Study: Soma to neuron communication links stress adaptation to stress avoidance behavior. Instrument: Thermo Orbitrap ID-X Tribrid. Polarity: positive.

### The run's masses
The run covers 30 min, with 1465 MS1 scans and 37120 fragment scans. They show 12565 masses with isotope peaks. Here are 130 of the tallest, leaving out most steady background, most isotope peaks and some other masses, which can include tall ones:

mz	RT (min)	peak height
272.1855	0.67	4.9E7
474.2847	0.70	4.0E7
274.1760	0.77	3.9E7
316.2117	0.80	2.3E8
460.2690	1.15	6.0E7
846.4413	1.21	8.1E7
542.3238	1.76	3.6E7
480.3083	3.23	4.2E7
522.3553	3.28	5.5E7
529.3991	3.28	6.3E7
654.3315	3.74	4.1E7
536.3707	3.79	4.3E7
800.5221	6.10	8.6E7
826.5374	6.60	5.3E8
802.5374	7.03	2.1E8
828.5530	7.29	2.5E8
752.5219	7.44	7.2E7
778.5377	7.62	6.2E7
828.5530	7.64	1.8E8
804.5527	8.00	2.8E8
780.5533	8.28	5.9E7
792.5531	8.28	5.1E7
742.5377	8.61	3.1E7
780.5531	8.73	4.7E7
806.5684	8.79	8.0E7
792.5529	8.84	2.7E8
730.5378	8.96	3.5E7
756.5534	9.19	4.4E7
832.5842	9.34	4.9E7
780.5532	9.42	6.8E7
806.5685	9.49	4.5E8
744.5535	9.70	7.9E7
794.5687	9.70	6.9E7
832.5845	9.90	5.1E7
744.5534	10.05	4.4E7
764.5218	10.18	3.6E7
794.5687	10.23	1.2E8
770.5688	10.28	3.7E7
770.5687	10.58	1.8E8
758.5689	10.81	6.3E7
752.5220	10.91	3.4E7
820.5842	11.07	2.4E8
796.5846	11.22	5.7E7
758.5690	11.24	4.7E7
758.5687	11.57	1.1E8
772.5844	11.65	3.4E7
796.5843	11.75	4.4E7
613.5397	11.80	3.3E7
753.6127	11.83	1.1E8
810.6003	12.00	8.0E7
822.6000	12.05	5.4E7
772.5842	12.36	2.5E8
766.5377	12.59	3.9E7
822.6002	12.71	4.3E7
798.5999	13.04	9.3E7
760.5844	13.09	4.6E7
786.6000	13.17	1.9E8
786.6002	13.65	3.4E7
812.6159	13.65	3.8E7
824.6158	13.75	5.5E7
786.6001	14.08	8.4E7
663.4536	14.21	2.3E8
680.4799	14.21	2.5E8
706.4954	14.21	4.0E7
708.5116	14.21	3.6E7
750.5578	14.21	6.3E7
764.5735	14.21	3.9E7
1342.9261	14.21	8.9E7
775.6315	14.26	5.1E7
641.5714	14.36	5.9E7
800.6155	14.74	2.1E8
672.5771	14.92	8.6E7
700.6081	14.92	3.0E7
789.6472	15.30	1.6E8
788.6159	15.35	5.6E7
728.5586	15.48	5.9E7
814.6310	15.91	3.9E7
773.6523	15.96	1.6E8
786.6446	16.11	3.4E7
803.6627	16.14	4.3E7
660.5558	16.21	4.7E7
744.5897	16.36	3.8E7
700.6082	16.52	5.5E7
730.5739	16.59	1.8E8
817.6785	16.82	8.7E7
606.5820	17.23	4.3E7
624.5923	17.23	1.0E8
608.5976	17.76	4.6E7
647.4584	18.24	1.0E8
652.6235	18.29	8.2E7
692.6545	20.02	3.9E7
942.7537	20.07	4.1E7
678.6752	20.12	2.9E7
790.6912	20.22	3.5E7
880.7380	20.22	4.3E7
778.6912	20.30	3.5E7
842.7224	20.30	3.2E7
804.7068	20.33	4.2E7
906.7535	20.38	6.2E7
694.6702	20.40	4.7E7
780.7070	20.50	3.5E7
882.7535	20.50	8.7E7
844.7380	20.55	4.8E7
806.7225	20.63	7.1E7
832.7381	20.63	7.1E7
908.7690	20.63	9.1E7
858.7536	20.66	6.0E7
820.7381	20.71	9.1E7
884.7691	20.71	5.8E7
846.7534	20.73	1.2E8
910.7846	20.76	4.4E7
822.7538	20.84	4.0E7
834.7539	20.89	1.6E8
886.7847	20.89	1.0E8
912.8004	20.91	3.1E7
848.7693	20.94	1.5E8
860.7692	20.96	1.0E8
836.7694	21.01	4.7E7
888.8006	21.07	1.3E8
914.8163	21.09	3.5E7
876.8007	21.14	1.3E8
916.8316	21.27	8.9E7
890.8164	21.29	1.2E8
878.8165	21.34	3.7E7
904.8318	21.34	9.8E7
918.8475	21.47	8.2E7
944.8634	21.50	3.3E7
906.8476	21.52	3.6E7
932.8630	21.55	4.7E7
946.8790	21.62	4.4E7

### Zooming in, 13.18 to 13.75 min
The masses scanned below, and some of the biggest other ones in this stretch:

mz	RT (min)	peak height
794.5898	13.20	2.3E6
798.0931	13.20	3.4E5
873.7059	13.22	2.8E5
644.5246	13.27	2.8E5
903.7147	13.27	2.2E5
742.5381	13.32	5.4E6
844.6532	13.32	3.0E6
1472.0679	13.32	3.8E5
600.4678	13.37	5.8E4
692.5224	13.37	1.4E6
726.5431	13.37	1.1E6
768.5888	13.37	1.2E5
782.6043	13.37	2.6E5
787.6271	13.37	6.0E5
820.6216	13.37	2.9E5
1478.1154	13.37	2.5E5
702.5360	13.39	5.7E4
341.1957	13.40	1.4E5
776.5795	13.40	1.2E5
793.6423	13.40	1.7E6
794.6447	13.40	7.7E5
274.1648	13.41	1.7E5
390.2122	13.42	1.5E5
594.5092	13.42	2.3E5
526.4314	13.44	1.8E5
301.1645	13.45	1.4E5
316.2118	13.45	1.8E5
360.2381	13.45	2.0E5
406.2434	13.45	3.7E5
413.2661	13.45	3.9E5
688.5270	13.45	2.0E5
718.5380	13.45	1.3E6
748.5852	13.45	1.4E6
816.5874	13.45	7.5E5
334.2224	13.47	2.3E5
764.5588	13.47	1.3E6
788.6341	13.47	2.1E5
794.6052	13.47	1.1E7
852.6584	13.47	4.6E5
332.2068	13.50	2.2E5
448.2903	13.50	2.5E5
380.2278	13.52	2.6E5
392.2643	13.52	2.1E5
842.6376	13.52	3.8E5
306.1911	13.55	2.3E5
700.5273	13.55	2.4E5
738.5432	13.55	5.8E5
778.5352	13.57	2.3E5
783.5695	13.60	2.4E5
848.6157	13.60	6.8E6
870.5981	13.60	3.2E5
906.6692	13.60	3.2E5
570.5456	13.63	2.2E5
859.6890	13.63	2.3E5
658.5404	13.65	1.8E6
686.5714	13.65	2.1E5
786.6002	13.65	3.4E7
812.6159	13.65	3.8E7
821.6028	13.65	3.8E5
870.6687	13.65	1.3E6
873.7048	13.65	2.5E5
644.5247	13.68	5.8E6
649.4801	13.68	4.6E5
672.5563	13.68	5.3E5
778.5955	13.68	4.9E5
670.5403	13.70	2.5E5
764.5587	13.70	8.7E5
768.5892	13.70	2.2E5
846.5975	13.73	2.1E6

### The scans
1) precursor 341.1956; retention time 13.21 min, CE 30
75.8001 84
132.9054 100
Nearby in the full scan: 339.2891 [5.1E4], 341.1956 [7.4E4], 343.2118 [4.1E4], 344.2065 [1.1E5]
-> Tentative composition C18H29O6+. A better scan would help confirm this. Much of the strong signal is not assigned to this ion.

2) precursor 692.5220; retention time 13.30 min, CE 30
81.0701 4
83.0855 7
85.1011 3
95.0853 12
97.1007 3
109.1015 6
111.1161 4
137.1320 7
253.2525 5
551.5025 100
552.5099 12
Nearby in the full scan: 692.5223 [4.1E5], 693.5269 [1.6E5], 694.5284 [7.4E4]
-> PE 32:0, C37H74NO8P, [M+H]+; phosphatidylethanolamine by its class-specific fragments.
Fragment ions: 81.0701 C6H9+ | 83.0855 C6H11+ | 95.0853 C7H11+ | 109.1015 C8H13+ | 137.1320 C10H17+ | 253.2525 C17H33O+ | 551.5025 C35H67O4+ (loss of C2H8NO4P)

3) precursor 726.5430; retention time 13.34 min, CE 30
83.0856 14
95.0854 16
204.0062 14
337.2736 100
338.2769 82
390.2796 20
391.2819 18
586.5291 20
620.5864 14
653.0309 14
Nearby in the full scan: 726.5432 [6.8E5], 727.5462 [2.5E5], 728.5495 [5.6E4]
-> Tentative composition C41H77NO7P+.

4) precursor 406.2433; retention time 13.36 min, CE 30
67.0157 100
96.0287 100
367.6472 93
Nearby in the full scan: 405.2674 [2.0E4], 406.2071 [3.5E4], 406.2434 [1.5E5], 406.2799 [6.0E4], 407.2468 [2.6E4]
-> Tentative composition C19H36NO8+. A better scan would help confirm this. Much of the strong signal is not assigned to this ion.

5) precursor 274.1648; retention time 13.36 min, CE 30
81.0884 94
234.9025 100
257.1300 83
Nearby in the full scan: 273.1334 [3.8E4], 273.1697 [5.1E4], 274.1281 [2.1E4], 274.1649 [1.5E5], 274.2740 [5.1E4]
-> Composition C13H24NO5+; not identified further. A better scan would help confirm this. Much of the strong signal is not assigned to this ion.

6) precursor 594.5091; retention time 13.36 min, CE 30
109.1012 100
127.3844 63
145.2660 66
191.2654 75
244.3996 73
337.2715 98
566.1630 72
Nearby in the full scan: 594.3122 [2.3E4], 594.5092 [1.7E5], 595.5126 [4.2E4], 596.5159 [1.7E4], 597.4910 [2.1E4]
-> Tentative composition C36H68NO5+. Much of the strong signal is not assigned to this ion.

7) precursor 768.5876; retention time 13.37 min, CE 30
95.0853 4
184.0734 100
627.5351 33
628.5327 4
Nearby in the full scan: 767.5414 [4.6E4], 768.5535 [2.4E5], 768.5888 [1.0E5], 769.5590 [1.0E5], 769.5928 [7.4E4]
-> Tentative composition C44H83NO7P+. Confidence 0.87. Class: Glycerophospholipids. A better scan would help confirm this. The spectrum may be mixed.
Fragment ions: 95.0853 C7H11+ | 184.0734 C5H15NO4P+ | 627.5351 C41H71O4+

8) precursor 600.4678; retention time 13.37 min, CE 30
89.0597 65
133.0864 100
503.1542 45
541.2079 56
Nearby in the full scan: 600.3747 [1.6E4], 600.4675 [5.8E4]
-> Polidocanol, CCCCCCCCCCCCOCCOCCOCCOCCOCCOCCOCCOCCOCCO or a close isomer (C30H62O10, [M+NH4]+). Confidence 0.95. Class: Organooxygen compounds.
Fragment ions: 89.0597 C4H9O2+ | 133.0864 C6H13O3+
Possible structures for C30H62O10 [M+NH4]+ (probability): 49% Polidocanol, CCCCCCCCCCCCOCCOCCOCCOCCOCCOCCOCCOCCOCCO | 10% CCCCCCOCCOCCOCCOCCOCCOCCOCCOCCOCCOCCCCCC | 8% CCCCCCCOCCOCCOCCOCCOCCOCCOCCOCCOCCOCCCCC | 3% CCCCCCCCOCCOCCOCCOCCOCCOCCOCCOCCOCCOCCCC | 30% something else

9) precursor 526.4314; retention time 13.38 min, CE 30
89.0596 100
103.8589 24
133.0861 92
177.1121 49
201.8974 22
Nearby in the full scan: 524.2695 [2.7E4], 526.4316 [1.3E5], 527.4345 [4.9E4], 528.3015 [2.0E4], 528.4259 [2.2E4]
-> Tentative composition C27H60NO8+. Confidence 0.69.
Possible structures for C27H56O8 [M+NH4]+ (probability): 15% CCCCCCCCCCCCCOCCOCCOCCOCCOCCOCCOCCO | 85% something else

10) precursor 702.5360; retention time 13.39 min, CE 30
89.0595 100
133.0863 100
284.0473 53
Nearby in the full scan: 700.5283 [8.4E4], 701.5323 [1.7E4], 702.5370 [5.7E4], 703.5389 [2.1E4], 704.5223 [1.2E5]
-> Tentatively CCCCCCCCCCCCCOCCOCCOCCOCCOCCOCCOCCOCCOCCOCCOCCO or a related isomer (C35H72O12, [M+NH4]+). Confidence 0.51.
Fragment ions: 89.0595 C4H9O2+ | 133.0863 C6H13O3+
Possible structures for C35H72O12 [M+NH4]+ (probability): 15% CCCCCCCCCCCCCOCCOCCOCCOCCOCCOCCOCCOCCOCCOCCOCCO | 85% something else

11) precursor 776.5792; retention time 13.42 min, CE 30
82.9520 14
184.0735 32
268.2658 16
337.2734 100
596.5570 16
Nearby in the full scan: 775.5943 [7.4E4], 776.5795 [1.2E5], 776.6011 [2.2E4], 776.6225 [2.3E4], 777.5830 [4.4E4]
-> Tentative composition C42H83NO9P+. Confidence 0.82. Class: Glycerophospholipids.
Fragment ions: 184.0735 C5H15NO4P+ | 337.2734 C21H37O3+

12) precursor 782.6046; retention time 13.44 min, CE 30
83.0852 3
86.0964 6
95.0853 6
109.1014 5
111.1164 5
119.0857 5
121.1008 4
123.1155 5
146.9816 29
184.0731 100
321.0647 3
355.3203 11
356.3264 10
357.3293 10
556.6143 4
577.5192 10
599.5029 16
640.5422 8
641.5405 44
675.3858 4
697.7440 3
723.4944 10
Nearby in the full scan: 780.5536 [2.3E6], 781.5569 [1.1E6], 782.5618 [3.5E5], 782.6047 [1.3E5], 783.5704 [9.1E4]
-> By mass alone: 119.0857 C9H11+, 95.0853 C7H11+, 86.0964 C5H12N+. The spectrum may be mixed.

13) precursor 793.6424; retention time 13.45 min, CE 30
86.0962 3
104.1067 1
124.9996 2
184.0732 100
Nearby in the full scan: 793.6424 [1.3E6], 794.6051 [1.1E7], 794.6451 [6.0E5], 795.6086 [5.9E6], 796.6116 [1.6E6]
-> C43H90N2O8P+; most likely C43H86NO8P as [M+NH4]+. No structure assigned. Confidence 0.92. Class: Glycerophospholipids.
Fragment ions: 184.0732 C5H15NO4P+

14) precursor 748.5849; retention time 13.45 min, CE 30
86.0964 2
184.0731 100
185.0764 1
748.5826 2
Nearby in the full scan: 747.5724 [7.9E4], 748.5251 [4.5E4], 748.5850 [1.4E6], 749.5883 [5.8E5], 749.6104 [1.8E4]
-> C41H83NO8P+; most likely C41H82NO8P as [M+H]+. No structure assigned. Confidence 0.98. Class: Glycerophospholipids.
Fragment ions: 184.0731 C5H15NO4P+ | 748.5826 precursor

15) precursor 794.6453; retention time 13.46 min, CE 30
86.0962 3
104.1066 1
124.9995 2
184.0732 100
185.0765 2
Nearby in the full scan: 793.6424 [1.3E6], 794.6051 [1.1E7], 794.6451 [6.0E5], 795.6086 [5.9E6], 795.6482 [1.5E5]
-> Probably PC 35:0, C43H86NO8P, as [M+NH4]+. The selected precursor is its M+1 isotope peak. Confidence 0.86. The spectrum may be mixed.

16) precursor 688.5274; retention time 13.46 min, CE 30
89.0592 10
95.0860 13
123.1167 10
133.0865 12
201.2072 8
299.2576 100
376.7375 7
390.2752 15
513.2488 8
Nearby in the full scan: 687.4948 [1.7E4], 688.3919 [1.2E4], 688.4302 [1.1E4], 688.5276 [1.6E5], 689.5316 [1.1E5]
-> Tentative composition C38H75NO7P+.
Fragment ions: 95.0860 C7H11+ | 123.1167 C9H15+ | 299.2576 C18H35O3+ | 390.2752 C20H41NO4P+

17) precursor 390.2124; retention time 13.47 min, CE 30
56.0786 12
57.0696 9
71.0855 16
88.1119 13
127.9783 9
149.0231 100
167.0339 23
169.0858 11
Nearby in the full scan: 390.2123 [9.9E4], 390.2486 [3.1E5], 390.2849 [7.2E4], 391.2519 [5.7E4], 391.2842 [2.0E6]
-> By mass alone: 169.0858 C9H13O3+, 88.1119 C5H14N+, 71.0855 C5H11+, 57.0696 C4H9+. The spectrum may be mixed.

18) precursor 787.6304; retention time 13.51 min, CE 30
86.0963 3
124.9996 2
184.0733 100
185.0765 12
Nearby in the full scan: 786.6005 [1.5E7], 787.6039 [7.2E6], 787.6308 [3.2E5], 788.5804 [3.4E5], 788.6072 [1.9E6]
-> Tentative composition C44H88N2O7P+. Confidence 0.58. The spectrum may be mixed.
Fragment ions: 184.0733 C5H15NO4P+

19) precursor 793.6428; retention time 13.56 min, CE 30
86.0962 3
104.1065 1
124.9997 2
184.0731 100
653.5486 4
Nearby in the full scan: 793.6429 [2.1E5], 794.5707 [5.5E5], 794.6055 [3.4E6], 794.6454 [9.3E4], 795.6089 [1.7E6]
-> C43H90N2O8P+; most likely C43H86NO8P as [M+NH4]+. No structure assigned. Confidence 0.92. Class: Glycerophospholipids.
Fragment ions: 184.0731 C5H15NO4P+

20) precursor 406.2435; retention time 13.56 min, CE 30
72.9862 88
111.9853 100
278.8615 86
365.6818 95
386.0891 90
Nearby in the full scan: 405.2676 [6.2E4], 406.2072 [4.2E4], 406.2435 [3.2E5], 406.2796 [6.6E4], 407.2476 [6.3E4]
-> Tentative composition C19H36NO8+. A better scan would help confirm this. Much of the strong signal is not assigned to this ion.

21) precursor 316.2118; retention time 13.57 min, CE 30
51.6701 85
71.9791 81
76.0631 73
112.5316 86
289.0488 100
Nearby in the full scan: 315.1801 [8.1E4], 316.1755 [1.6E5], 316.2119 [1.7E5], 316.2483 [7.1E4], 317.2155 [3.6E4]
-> Tentative composition C16H30NO5+. A better scan would help confirm this. Much of the strong signal is not assigned to this ion. The spectrum may be mixed.

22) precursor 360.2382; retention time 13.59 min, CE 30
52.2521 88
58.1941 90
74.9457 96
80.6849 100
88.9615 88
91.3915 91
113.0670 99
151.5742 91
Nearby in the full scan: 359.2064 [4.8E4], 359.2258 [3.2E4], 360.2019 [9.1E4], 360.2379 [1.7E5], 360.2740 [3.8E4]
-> Tentative composition C18H34NO6+. A better scan would help confirm this. Much of the strong signal is not assigned to this ion.

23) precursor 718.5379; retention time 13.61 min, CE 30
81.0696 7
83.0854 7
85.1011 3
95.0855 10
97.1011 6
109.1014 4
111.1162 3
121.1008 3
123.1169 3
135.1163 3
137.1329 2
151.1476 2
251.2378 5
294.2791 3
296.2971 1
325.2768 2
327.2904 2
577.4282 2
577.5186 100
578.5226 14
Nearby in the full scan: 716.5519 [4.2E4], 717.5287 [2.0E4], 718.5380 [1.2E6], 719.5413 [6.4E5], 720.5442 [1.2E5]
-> Lipid: PE 34:1 (C39H76NO8P, [M+H]+).
Fragment ions: 81.0696 C6H9+ | 83.0854 C6H11+ | 95.0855 C7H11+ | 97.1011 C7H13+ | 109.1014 C8H13+ | 577.5186 C37H69O4+ (loss of C2H8NO4P)

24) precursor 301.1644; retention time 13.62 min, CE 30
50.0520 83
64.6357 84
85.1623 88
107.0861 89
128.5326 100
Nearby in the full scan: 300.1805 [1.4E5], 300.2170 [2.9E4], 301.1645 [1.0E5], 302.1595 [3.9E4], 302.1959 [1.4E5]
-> Tentative composition C15H25O6+. Another ion of the same compound would help confirm this. Much of the strong signal is not assigned to this ion.

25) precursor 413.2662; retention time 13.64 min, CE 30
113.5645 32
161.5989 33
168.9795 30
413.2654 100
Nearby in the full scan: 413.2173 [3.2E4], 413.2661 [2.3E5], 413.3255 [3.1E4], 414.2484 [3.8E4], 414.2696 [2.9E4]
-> Composition C24H38NaO4+; not identified further. A better scan would help confirm this.

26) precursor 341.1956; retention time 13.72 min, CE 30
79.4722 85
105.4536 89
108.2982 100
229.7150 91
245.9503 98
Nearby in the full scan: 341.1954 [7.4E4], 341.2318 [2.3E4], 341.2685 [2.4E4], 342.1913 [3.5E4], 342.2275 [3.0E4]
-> Tentative composition C18H29O6+. A better scan would help confirm this. Much of the strong signal is not assigned to this ion.

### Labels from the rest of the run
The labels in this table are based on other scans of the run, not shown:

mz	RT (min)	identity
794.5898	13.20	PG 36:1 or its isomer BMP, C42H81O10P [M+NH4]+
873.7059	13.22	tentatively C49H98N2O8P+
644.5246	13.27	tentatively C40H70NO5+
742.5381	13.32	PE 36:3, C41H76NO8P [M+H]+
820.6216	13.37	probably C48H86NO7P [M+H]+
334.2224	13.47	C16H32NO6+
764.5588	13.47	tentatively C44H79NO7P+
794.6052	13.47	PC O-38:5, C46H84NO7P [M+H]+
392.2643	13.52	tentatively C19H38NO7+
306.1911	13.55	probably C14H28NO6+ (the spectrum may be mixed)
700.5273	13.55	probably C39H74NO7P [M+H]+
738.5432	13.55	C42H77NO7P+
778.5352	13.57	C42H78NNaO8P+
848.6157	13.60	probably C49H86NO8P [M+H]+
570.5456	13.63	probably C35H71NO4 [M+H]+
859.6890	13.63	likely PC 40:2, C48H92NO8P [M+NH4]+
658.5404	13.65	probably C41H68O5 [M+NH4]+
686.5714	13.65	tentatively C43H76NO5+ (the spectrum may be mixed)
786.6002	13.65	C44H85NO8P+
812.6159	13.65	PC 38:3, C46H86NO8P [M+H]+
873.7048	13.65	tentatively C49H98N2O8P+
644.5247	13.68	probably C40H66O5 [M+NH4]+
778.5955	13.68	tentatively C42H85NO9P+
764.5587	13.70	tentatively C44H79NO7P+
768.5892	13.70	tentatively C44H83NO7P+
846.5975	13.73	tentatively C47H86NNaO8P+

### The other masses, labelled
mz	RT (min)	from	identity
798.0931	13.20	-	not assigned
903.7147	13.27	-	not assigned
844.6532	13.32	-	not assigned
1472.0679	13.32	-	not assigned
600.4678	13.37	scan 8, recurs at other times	Polidocanol or an isomer, C30H62O10 [M+NH4]+, usually a lab contaminant (perhaps background, or a peak's tail)
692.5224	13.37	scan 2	PE 32:0, C37H74NO8P [M+H]+
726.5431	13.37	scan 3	tentatively C41H77NO7P+
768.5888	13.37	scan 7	tentatively C44H83NO7P+ (the spectrum may be mixed)
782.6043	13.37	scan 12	not assigned
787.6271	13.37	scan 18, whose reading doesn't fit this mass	not assigned
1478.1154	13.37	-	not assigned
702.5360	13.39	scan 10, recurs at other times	tentatively CCCCCCCCCCCCCOCCOCCOCCOCCOCCOCCOCCOCCOCCOCCOCCO or an isomer, C35H72O12 [M+NH4]+, usually a lab contaminant (perhaps background, or a peak's tail)
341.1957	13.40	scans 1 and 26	tentatively C18H29O6+ (the spectrum may be mixed)
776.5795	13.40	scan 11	tentatively C42H83NO9P+
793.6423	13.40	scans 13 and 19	probably C43H86NO8P [M+NH4]+
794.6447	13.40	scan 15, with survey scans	probably an isotope peak of 793.6423
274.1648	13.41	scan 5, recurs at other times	probably C13H24NO5+ (the spectrum may be mixed) (perhaps background, or a peak's tail)
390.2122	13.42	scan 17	not assigned
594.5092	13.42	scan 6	tentatively C36H68NO5+ (the spectrum may be mixed)
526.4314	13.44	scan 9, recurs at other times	tentatively C27H60NO8+ (perhaps background, or a peak's tail)
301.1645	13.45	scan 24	tentatively C15H25O6+ (the spectrum may be mixed)
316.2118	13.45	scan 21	tentatively C16H30NO5+ (the spectrum may be mixed)
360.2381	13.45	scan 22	tentatively C18H34NO6+ (the spectrum may be mixed)
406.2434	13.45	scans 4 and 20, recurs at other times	tentatively C19H36NO8+ (the spectrum may be mixed) (perhaps background, or a peak's tail)
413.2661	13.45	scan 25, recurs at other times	probably C24H38NaO4+ (perhaps background, or a peak's tail)
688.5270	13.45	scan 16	tentatively C38H75NO7P+
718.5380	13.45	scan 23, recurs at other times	PE 34:1, C39H76NO8P [M+H]+ (perhaps background, or a peak's tail)
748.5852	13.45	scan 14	probably C41H82NO8P [M+H]+
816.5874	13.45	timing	probably [M+Na]+ of the molecule that gives 794.6052 (PC O-38:5)
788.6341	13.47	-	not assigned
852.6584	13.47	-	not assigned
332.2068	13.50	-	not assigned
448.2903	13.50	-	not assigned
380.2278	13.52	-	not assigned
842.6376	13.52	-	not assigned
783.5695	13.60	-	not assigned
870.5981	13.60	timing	probably [M+Na]+ of the molecule that gives 848.6157 (C49H86NO8P)
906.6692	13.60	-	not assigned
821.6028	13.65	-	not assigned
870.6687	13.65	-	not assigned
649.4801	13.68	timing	probably [M+Na]+ of the molecule that gives 644.5247 (C40H66O5)
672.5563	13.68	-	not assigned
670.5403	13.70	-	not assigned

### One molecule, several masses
- At 13.47 min, 2 masses probably come from one molecule, PC O-38:5 (C46H84NO7P): 794.6052 [M+H]+ and 816.5874 [M+Na]+.
- At 13.60 min, 2 masses probably come from one molecule, C49H86NO8P: 848.6157 [M+H]+ and 870.5981 [M+Na]+.
- At 13.68 min, 2 masses probably come from one molecule, C40H66O5: 644.5247 [M+NH4]+ and 649.4801 [M+Na]+.